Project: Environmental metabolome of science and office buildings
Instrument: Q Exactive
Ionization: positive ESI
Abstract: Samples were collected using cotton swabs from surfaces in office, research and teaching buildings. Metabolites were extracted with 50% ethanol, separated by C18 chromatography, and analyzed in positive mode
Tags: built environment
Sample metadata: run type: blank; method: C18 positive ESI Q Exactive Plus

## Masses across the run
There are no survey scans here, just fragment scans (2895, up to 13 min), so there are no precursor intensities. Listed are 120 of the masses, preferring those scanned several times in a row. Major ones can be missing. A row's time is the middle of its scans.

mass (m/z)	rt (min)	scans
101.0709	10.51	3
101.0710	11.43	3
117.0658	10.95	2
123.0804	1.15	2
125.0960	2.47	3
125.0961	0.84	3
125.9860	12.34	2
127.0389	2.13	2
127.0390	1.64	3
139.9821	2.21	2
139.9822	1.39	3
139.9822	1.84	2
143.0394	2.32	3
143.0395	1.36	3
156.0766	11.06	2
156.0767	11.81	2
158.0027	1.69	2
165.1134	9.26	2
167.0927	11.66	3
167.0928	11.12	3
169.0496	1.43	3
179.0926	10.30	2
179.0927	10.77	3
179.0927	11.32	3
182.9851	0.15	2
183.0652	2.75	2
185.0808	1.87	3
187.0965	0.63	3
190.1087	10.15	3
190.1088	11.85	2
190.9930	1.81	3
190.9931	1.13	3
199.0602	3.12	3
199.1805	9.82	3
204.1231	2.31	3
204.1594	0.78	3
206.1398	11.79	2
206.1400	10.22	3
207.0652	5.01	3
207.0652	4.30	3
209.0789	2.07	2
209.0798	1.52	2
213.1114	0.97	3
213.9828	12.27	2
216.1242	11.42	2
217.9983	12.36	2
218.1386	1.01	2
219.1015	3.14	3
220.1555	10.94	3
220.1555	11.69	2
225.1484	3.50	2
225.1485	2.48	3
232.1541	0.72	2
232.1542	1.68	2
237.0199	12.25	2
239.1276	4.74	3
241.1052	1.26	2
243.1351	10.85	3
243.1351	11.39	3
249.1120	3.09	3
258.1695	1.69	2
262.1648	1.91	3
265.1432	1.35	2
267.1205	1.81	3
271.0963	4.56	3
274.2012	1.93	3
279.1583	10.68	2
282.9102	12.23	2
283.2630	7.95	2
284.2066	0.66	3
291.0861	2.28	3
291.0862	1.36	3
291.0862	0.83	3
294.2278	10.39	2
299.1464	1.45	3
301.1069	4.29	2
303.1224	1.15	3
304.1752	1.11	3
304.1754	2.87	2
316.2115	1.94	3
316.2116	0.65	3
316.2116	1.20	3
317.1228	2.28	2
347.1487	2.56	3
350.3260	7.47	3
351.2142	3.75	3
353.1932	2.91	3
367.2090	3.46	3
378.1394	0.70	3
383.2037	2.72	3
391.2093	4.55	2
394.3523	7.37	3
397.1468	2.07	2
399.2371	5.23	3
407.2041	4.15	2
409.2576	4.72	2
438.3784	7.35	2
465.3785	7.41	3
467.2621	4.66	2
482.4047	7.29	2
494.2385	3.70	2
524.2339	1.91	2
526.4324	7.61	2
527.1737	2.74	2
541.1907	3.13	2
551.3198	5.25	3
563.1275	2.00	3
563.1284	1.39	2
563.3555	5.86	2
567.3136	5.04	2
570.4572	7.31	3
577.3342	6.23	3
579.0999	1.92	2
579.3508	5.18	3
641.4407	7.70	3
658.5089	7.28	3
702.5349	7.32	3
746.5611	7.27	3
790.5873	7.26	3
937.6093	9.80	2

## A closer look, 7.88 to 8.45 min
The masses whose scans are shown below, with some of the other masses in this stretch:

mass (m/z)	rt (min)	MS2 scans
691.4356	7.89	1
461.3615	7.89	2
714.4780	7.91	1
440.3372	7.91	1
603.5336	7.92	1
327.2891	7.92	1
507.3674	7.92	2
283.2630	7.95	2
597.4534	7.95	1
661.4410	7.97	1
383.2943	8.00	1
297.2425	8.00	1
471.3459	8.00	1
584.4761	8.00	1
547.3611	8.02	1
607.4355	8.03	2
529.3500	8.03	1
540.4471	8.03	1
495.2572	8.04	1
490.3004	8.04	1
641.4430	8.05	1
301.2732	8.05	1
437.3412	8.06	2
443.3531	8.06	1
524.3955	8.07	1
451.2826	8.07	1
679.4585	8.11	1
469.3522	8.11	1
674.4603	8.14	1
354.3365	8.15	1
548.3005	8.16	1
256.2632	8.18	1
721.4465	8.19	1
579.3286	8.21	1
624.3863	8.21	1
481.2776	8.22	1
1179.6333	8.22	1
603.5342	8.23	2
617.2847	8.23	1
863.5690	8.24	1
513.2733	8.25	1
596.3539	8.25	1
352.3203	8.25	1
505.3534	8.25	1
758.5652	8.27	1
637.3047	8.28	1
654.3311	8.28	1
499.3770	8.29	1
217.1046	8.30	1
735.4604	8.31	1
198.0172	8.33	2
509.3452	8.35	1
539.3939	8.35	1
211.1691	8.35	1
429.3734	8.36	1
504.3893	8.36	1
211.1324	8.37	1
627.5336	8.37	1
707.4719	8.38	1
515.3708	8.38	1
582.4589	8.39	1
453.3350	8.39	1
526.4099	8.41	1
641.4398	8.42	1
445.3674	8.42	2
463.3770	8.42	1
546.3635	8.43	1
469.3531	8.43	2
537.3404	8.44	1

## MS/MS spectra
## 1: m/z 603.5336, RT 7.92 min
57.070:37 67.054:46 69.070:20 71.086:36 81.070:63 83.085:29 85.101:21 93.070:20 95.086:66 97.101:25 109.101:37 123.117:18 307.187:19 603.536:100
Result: Likely formula C39H72O5 ([M+H-H2O]+, ion C39H71O4+). (p = 0.88).
Peaks:
- 57.070: C4H9+
- 67.054: C5H7+
- 69.070: C5H9+
- 71.086: C5H11+
- 81.070: C6H9+
- 83.085: C6H11+
- 85.101: C6H13+
- 93.070: C7H9+
- 95.086: C7H11+
- 97.101: C7H13+
- 109.101: C8H13+
- 123.117: C9H15+
- 603.536: C39H71O4+ (precursor)

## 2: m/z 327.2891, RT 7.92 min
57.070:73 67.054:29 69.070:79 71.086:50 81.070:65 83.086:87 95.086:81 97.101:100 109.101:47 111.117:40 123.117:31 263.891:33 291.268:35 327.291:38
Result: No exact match. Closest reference: 9,10-Dihydroxystearic acid, CCCCCCCCC(O)C(O)CCCCCCCC(=O)O ([M+H-H2O]+ 299.2581), shifted by +28.0313 (+C2H4). Ion formula C20H39O3+. The link is tentative.
Peaks:
- 57.070: C4H9+
- 67.054: C5H7+
- 69.070: C5H9+
- 71.086: C5H11+
- 81.070: C6H9+
- 83.086: C6H11+
- 95.086: C7H11+
- 97.101: C7H13+
- 109.101: C8H13+
- 111.117: C8H15+
- 123.117: C9H15+
- 291.268: C20H35O+
- 327.291: C20H39O3+ (precursor)

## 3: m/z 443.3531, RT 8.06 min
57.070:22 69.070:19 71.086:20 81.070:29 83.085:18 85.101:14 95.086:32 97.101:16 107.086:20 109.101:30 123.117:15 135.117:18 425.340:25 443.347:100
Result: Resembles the [M+H]+ spectrum of FA 22:1 (m/z 339.3258); the precursor differs by +C7H4O. Ion C29H47O3+, neutral C29H46O3. The link is tentative.
Peaks:
- 57.070: C4H9+
- 69.070: C5H9+
- 71.086: C5H11+
- 81.070: C6H9+
- 83.085: C6H11+
- 85.101: C6H13+
- 95.086: C7H11+
- 97.101: C7H13+
- 107.086: C8H11+
- 109.101: C8H13+
- 123.117: C9H15+
- 135.117: C10H15+
- 425.340: C29H45O2+
- 443.347: C29H47O3+ (precursor)

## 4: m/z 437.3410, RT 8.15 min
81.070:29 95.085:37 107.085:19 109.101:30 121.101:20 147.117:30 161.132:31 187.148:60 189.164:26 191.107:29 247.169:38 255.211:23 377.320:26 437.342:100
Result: Composition C30H45O2+; not identified further. (p = 0.99).
Peaks:
- 81.070: C6H9+
- 95.085: C7H11+
- 107.085: C8H11+
- 109.101: C8H13+
- 147.117: C11H15+
- 161.132: C12H17+
- 187.148: C14H19+
- 189.164: C14H21+
- 191.107: C12H15O2+
- 247.169: C16H23O2+
- 255.211: C19H27+
- 377.320: C28H41+
- 437.342: C30H45O2+ (precursor)

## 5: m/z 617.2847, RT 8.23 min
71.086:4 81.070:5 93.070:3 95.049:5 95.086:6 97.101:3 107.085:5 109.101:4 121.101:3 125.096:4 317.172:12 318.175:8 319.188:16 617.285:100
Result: Small ions: 109.101 C8H13+, 107.085 C8H11+, 97.101 C7H13+, 95.086 C7H11+, 95.049 C6H7O+, 93.070 C7H9+, 81.070 C6H9+, 71.086 C5H11+.

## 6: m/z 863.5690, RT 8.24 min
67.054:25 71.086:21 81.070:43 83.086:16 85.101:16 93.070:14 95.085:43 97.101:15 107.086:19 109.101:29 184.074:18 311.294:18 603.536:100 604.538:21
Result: Small ions: 109.101 C8H13+, 107.086 C8H11+, 97.101 C7H13+, 95.085 C7H11+, 93.070 C7H9+, 85.101 C6H13+, 83.086 C6H11+, 81.070 C6H9+, 71.086 C5H11+, 67.054 C5H7+.

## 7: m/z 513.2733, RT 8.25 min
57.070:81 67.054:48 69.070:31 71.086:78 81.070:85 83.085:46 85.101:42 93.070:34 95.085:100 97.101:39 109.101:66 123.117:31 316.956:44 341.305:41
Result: Ranked ion formulas (unconfirmed): C23H47O8P2+ 0.17. Small ions: 123.117 C9H15+, 109.101 C8H13+, 97.101 C7H13+, 95.085 C7H11+, 93.070 C7H9+, 85.101 C6H13+, 83.085 C6H11+, 81.070 C6H9+, 71.086 C5H11+, 69.070 C5H9+, 67.054 C5H7+, 57.070 C4H9+.

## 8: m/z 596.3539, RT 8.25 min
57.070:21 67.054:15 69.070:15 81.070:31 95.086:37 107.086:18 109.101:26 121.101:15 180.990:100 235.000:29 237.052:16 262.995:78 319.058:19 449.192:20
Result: Ranked ion formulas (unconfirmed): C28H55NO10P+ 0.12. Small ions: 109.101 C8H13+, 107.086 C8H11+, 95.086 C7H11+, 81.070 C6H9+, 69.070 C5H9+, 67.054 C5H7+, 57.070 C4H9+.

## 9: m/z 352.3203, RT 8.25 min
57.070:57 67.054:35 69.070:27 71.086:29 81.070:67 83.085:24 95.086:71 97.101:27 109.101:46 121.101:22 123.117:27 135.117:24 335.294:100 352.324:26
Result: Likely formula C22H38O2 ([M+NH4]+, ion C22H42NO2+). (p = 0.89). Likely class: Fatty Acyls.
Peaks:
- 57.070: C4H9+
- 67.054: C5H7+
- 69.070: C5H9+
- 71.086: C5H11+
- 81.070: C6H9+
- 83.085: C6H11+
- 95.086: C7H11+
- 97.101: C7H13+
- 109.101: C8H13+
- 123.117: C9H15+
- 135.117: C10H15+
- 335.294: C22H39O2+
- 352.324: C22H42NO2+ (precursor)

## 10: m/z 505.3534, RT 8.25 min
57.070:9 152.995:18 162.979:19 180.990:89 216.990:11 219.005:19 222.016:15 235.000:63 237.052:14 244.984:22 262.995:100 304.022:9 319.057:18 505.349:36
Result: Small ions: 57.070 C4H9+.

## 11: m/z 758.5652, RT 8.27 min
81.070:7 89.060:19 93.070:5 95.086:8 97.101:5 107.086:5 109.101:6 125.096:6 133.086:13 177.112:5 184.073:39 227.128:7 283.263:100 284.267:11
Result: Small ions: 133.086 C6H13O3+, 109.101 C8H13+, 107.086 C8H11+, 95.086 C7H11+, 89.060 C4H9O2+, 81.070 C6H9+. Often a marker: 89.060 (polyethylene glycol unit); isomers are possible.

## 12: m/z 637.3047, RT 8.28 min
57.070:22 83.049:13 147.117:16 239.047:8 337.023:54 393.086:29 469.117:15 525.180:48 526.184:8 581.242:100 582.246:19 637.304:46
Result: Tentative composition C33H51O8P2+. (p = 0.58).
Ranked candidates for C33H50O8P2 [M+H]+:
- CC(C)(C)c1ccc(OP2(=O)OCC3(CO2)COP(=O)(Oc2ccc(C(C)(C)C)cc2C(C)(C)C)OC3)c(C(C)(C)C)c1 0.47
- something else 0.53
Peaks:
- 57.070: C4H9+
- 83.049: C5H7O+
- 147.117: C11H15+
- 239.047: C11H12O4P+
- 337.023: C11H15O8P2+
- 393.086: C15H23O8P2+
- 469.117: C21H27O8P2+
- 525.180: C25H35O8P2+
- 581.242: C29H43O8P2+
- 637.304: C33H51O8P2+ (precursor)

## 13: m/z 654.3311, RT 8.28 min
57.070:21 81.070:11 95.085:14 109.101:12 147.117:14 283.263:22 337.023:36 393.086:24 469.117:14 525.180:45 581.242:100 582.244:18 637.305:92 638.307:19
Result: Tentatively CC(C)(C)c1ccc(OP2(=O)OCC3(CO2)COP(=O)(Oc2ccc(C(C)(C)C)cc2C(C)(C)C)OC3)c(C(C)(C)C)c1 (C33H50O8P2, [M+NH4]+). (p = 0.60).
Ranked candidates for C33H50O8P2 [M+NH4]+:
- CC(C)(C)c1ccc(OP2(=O)OCC3(CO2)COP(=O)(Oc2ccc(C(C)(C)C)cc2C(C)(C)C)OC3)c(C(C)(C)C)c1 0.60
- something else 0.40
Peaks:
- 57.070: C4H9+
- 81.070: C6H9+
- 95.085: C7H11+
- 109.101: C8H13+
- 147.117: C11H15+
- 283.263: C18H35O2+
- 337.023: C11H15O8P2+
- 393.086: C15H23O8P2+
- 469.117: C21H27O8P2+
- 525.180: C25H35O8P2+
- 581.242: C29H43O8P2+
- 637.305: C33H51O8P2+

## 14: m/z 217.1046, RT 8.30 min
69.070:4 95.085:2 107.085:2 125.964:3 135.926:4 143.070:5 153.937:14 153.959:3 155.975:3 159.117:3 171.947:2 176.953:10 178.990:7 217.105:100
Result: Tentative composition C8H18NaO5+. This scan alone may not settle the call.

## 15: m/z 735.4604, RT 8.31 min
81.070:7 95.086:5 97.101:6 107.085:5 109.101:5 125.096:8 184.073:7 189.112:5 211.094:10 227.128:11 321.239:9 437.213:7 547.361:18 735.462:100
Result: Small ions: 109.101 C8H13+, 107.085 C8H11+, 97.101 C7H13+, 95.086 C7H11+, 81.070 C6H9+.

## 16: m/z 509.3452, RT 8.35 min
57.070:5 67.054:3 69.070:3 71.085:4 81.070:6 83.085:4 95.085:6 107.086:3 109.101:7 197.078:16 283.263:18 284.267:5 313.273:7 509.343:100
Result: Likely formula C27H50O7 ([M+Na]+, ion C27H50NaO7+). (p = 0.90).
Peaks:
- 57.070: C4H9+
- 67.054: C5H7+
- 69.070: C5H9+
- 71.085: C5H11+
- 81.070: C6H9+
- 83.085: C6H11+
- 95.085: C7H11+
- 107.086: C8H11+
- 109.101: C8H13+
- 197.078: C8H14NaO4+
- 283.263: C18H35O2+
- 313.273: C19H37O3+
- 509.343: C27H50NaO7+ (precursor)

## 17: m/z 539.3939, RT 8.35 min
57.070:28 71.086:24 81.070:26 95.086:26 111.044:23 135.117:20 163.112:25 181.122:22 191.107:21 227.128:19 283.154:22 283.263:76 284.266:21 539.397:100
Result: Composition C31H55O7+; not identified further. This scan alone may not settle the call. (p = 0.91).
Peaks:
- 57.070: C4H9+
- 71.086: C5H11+
- 81.070: C6H9+
- 95.086: C7H11+
- 111.044: C6H7O2+
- 135.117: C10H15+
- 163.112: C11H15O+
- 181.122: C11H17O2+
- 191.107: C12H15O2+
- 227.128: C12H19O4+
- 283.154: C15H23O5+
- 283.263: C18H35O2+
- 539.397: C31H55O7+ (precursor)

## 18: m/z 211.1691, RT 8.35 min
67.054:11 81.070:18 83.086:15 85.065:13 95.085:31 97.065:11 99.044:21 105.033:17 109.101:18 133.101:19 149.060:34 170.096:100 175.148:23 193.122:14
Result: Likely formula C13H22O2 ([M+H]+, ion C13H23O2+). (p = 0.83).
Peaks:
- 67.054: C5H7+
- 81.070: C6H9+
- 83.086: C6H11+
- 85.065: C5H9O+
- 95.085: C7H11+
- 97.065: C6H9O+
- 99.044: C5H7O2+
- 109.101: C8H13+
- 133.101: C10H13+
- 175.148: C13H19+

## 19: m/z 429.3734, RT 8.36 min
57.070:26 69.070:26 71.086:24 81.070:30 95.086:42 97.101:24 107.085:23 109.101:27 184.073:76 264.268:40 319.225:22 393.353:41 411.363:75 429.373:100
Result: Mass differences fit H2O to 411.363, 2 H2O to 393.353. Small ions: 109.101 C8H13+, 107.085 C8H11+, 97.101 C7H13+, 95.086 C7H11+, 81.070 C6H9+, 71.086 C5H11+, 69.070 C5H9+, 57.070 C4H9+.

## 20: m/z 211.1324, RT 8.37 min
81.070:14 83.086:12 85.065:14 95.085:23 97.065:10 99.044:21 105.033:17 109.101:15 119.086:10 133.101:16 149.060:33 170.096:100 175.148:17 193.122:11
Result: Likely formula C12H18O3 ([M+H]+, ion C12H19O3+). (p = 0.82).
Peaks:
- 81.070: C6H9+
- 83.086: C6H11+
- 85.065: C5H9O+
- 95.085: C7H11+
- 97.065: C6H9O+
- 99.044: C5H7O2+
- 105.033: C7H5O+
- 109.101: C8H13+
- 119.086: C9H11+
- 133.101: C10H13+
- 149.060: C9H9O2+
- 193.122: C12H17O2+

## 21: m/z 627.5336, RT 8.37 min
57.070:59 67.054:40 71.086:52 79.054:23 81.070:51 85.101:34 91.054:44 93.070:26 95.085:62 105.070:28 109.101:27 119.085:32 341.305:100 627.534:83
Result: Tentative composition C41H71O4+. (p = 0.51).
Peaks:
- 57.070: C4H9+
- 67.054: C5H7+
- 71.086: C5H11+
- 79.054: C6H7+
- 81.070: C6H9+
- 85.101: C6H13+
- 91.054: C7H7+
- 93.070: C7H9+
- 95.085: C7H11+
- 105.070: C8H9+
- 109.101: C8H13+
- 119.085: C9H11+
- 341.305: C21H41O3+
- 627.534: C41H71O4+ (precursor)

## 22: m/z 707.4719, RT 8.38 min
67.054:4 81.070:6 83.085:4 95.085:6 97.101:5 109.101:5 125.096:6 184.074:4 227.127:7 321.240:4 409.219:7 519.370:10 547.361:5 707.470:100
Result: Small ions: 109.101 C8H13+, 97.101 C7H13+, 95.085 C7H11+, 83.085 C6H11+, 81.070 C6H9+, 67.054 C5H7+.

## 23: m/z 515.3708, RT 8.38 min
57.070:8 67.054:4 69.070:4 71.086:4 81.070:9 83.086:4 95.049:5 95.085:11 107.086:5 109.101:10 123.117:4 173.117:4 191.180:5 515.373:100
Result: Ranked ion formulas (unconfirmed): C30H52NaO5+ 0.11. Small ions: 173.117 C9H17O3+, 123.117 C9H15+, 109.101 C8H13+, 107.086 C8H11+, 95.085 C7H11+, 95.049 C6H7O+, 83.086 C6H11+, 81.070 C6H9+, 71.086 C5H11+, 69.070 C5H9+, 67.054 C5H7+, 57.070 C4H9+.

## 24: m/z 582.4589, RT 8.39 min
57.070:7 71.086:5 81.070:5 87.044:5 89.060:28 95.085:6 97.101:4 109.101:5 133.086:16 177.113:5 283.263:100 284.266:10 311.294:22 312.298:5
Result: Tentatively CCCCCCCCCCCCCCCC(=O)OCCOCCOCCOCCOCCOCCOCCO or a related isomer (C30H60O9, [M+NH4]+). (p = 0.69).
Peaks:
- 57.070: C4H9+
- 71.086: C5H11+
- 81.070: C6H9+
- 87.044: C4H7O2+
- 89.060: C4H9O2+
- 95.085: C7H11+
- 97.101: C7H13+
- 109.101: C8H13+
- 133.086: C6H13O3+
- 177.113: C8H17O4+
- 283.263: C18H35O2+
- 311.294: C20H39O2+

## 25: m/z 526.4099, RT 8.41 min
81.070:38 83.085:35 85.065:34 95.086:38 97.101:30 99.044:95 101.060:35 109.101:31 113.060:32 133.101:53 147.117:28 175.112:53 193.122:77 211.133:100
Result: Composition C30H56NO6+; not identified further. (p = 0.94).
Peaks:
- 81.070: C6H9+
- 83.085: C6H11+
- 85.065: C5H9O+
- 95.086: C7H11+
- 97.101: C7H13+
- 99.044: C5H7O2+
- 101.060: C5H9O2+
- 109.101: C8H13+
- 113.060: C6H9O2+
- 133.101: C10H13+
- 147.117: C11H15+
- 175.112: C12H15O+
- 193.122: C12H17O2+
- 211.133: C12H19O3+

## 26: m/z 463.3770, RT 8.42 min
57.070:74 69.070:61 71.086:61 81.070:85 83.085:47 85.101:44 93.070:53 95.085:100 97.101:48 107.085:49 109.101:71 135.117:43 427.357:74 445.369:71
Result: Likely formula C29H50O4 ([M+H]+, ion C29H51O4+). This scan alone may not settle the call. (p = 0.78).
Ranked candidates for C29H50O4 [M+H]+:
- CC(=O)C12OC(C)(CCCC(C)CCCC(C)CCCC(C)C)CCC1(O)C(=O)C(C)=C2C 0.06
- CCC(CCC(C)C1CCC2C3COC(=O)C4CC(O)C(O)CC4(C)C3CCC12C)C(C)C 0.05
- Alpha-Tocospiro A, CC(=O)C1(O)C(C)=C(C)C(=O)C12CCC(C)(CCCC(C)CCCC(C)CCCC(C)C)O2 0.04
- something else 0.85
Peaks:
- 57.070: C4H9+
- 69.070: C5H9+
- 71.086: C5H11+
- 81.070: C6H9+
- 83.085: C6H11+
- 85.101: C6H13+
- 93.070: C7H9+
- 95.085: C7H11+
- 97.101: C7H13+
- 107.085: C8H11+
- 109.101: C8H13+
- 135.117: C10H15+
- 427.357: C29H47O2+

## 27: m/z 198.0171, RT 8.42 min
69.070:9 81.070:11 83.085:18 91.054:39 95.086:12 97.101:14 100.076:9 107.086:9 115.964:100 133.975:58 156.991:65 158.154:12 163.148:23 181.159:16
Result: Not annotated.

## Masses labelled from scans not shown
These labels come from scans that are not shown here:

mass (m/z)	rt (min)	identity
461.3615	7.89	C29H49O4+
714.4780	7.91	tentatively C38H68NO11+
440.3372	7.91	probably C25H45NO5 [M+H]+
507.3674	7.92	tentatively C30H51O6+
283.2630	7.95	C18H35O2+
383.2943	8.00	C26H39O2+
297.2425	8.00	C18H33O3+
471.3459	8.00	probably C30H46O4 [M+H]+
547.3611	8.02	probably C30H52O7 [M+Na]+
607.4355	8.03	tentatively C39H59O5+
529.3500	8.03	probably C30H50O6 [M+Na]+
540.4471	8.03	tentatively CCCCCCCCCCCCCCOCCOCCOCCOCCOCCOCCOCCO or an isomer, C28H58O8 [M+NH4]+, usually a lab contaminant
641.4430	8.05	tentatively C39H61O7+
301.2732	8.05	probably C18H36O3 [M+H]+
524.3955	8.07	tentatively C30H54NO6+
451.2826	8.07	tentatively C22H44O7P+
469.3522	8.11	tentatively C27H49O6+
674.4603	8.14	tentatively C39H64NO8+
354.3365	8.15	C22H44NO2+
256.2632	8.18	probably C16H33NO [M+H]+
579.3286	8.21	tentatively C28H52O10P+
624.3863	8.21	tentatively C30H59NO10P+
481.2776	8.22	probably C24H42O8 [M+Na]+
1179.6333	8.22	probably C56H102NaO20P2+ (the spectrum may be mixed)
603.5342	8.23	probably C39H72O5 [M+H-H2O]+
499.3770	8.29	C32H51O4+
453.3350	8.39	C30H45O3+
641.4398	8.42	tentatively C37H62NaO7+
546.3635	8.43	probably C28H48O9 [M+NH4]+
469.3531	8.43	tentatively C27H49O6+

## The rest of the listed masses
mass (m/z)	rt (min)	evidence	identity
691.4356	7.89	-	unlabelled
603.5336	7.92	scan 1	probably C39H72O5 [M+H-H2O]+
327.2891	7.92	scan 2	C20H39O3+
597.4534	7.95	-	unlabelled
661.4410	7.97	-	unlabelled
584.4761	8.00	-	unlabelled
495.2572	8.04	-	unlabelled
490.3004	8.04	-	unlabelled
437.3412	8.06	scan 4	C30H45O2+
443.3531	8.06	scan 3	probably C29H46O3 [M+H]+
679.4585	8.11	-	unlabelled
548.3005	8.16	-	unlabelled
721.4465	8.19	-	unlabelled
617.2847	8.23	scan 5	unlabelled
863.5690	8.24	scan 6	unlabelled
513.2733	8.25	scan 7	unlabelled
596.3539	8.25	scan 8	unlabelled
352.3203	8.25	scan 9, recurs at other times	probably C22H38O2 [M+NH4]+ (perhaps background, or a peak's tail)
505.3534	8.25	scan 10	unlabelled
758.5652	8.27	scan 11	unlabelled
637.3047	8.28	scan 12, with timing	probably [M+H]+ of the molecule that gives 654.3311 (C33H50O8P2), usually a lab contaminant
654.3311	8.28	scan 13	tentatively CC(C)(C)c1ccc(OP2(=O)OCC3(CO2)COP(=O)(Oc2ccc(C(C)(C)C)cc2C(C)(C)C)OC3)c(C(C)(C)C)c1, C33H50O8P2 [M+NH4]+, usually a lab contaminant
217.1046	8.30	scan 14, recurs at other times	tentatively C8H18NaO5+ (perhaps background, or a peak's tail)
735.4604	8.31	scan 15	unlabelled
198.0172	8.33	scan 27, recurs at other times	unlabelled (perhaps background, or a peak's tail)
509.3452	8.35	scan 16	probably C27H50O7 [M+Na]+
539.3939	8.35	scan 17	probably C31H55O7+
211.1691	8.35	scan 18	probably C13H22O2 [M+H]+
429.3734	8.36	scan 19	unlabelled
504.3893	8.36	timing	probably [M+NH4]+ of the molecule that gives 509.3452 (C27H50O7)
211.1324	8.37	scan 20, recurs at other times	probably C12H18O3 [M+H]+ (perhaps background, or a peak's tail)
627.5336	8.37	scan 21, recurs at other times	tentatively C41H71O4+ (perhaps background, or a peak's tail)
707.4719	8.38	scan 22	unlabelled
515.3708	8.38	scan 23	unlabelled
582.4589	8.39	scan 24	tentatively CCCCCCCCCCCCCCCC(=O)OCCOCCOCCOCCOCCOCCOCCO or an isomer, C30H60O9 [M+NH4]+, usually a lab contaminant
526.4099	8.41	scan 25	C30H56NO6+
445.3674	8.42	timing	probably [M+H-H2O]+ of the molecule that gives 463.3770 (C29H50O4)
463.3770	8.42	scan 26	probably C29H50O4 [M+H]+
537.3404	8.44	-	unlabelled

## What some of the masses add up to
- At 8.28 min, 2 masses probably come from one molecule, tentatively CC(C)(C)c1ccc(OP2(=O)OCC3(CO2)COP(=O)(Oc2ccc(C(C)(C)C)cc2C(C)(C)C)OC3)c(C(C)(C)C)c1 (C33H50O8P2), usually a lab contaminant: 654.3311 [M+NH4]+ and 637.3047 [M+H]+.
- At 8.35 min, 2 masses probably come from one molecule, C27H50O7: 509.3452 [M+Na]+ and 504.3893 [M+NH4]+.
- At 8.42 min, 2 masses probably come from one molecule, C29H50O4: 463.3770 [M+H]+ and 445.3674 [M+H-H2O]+.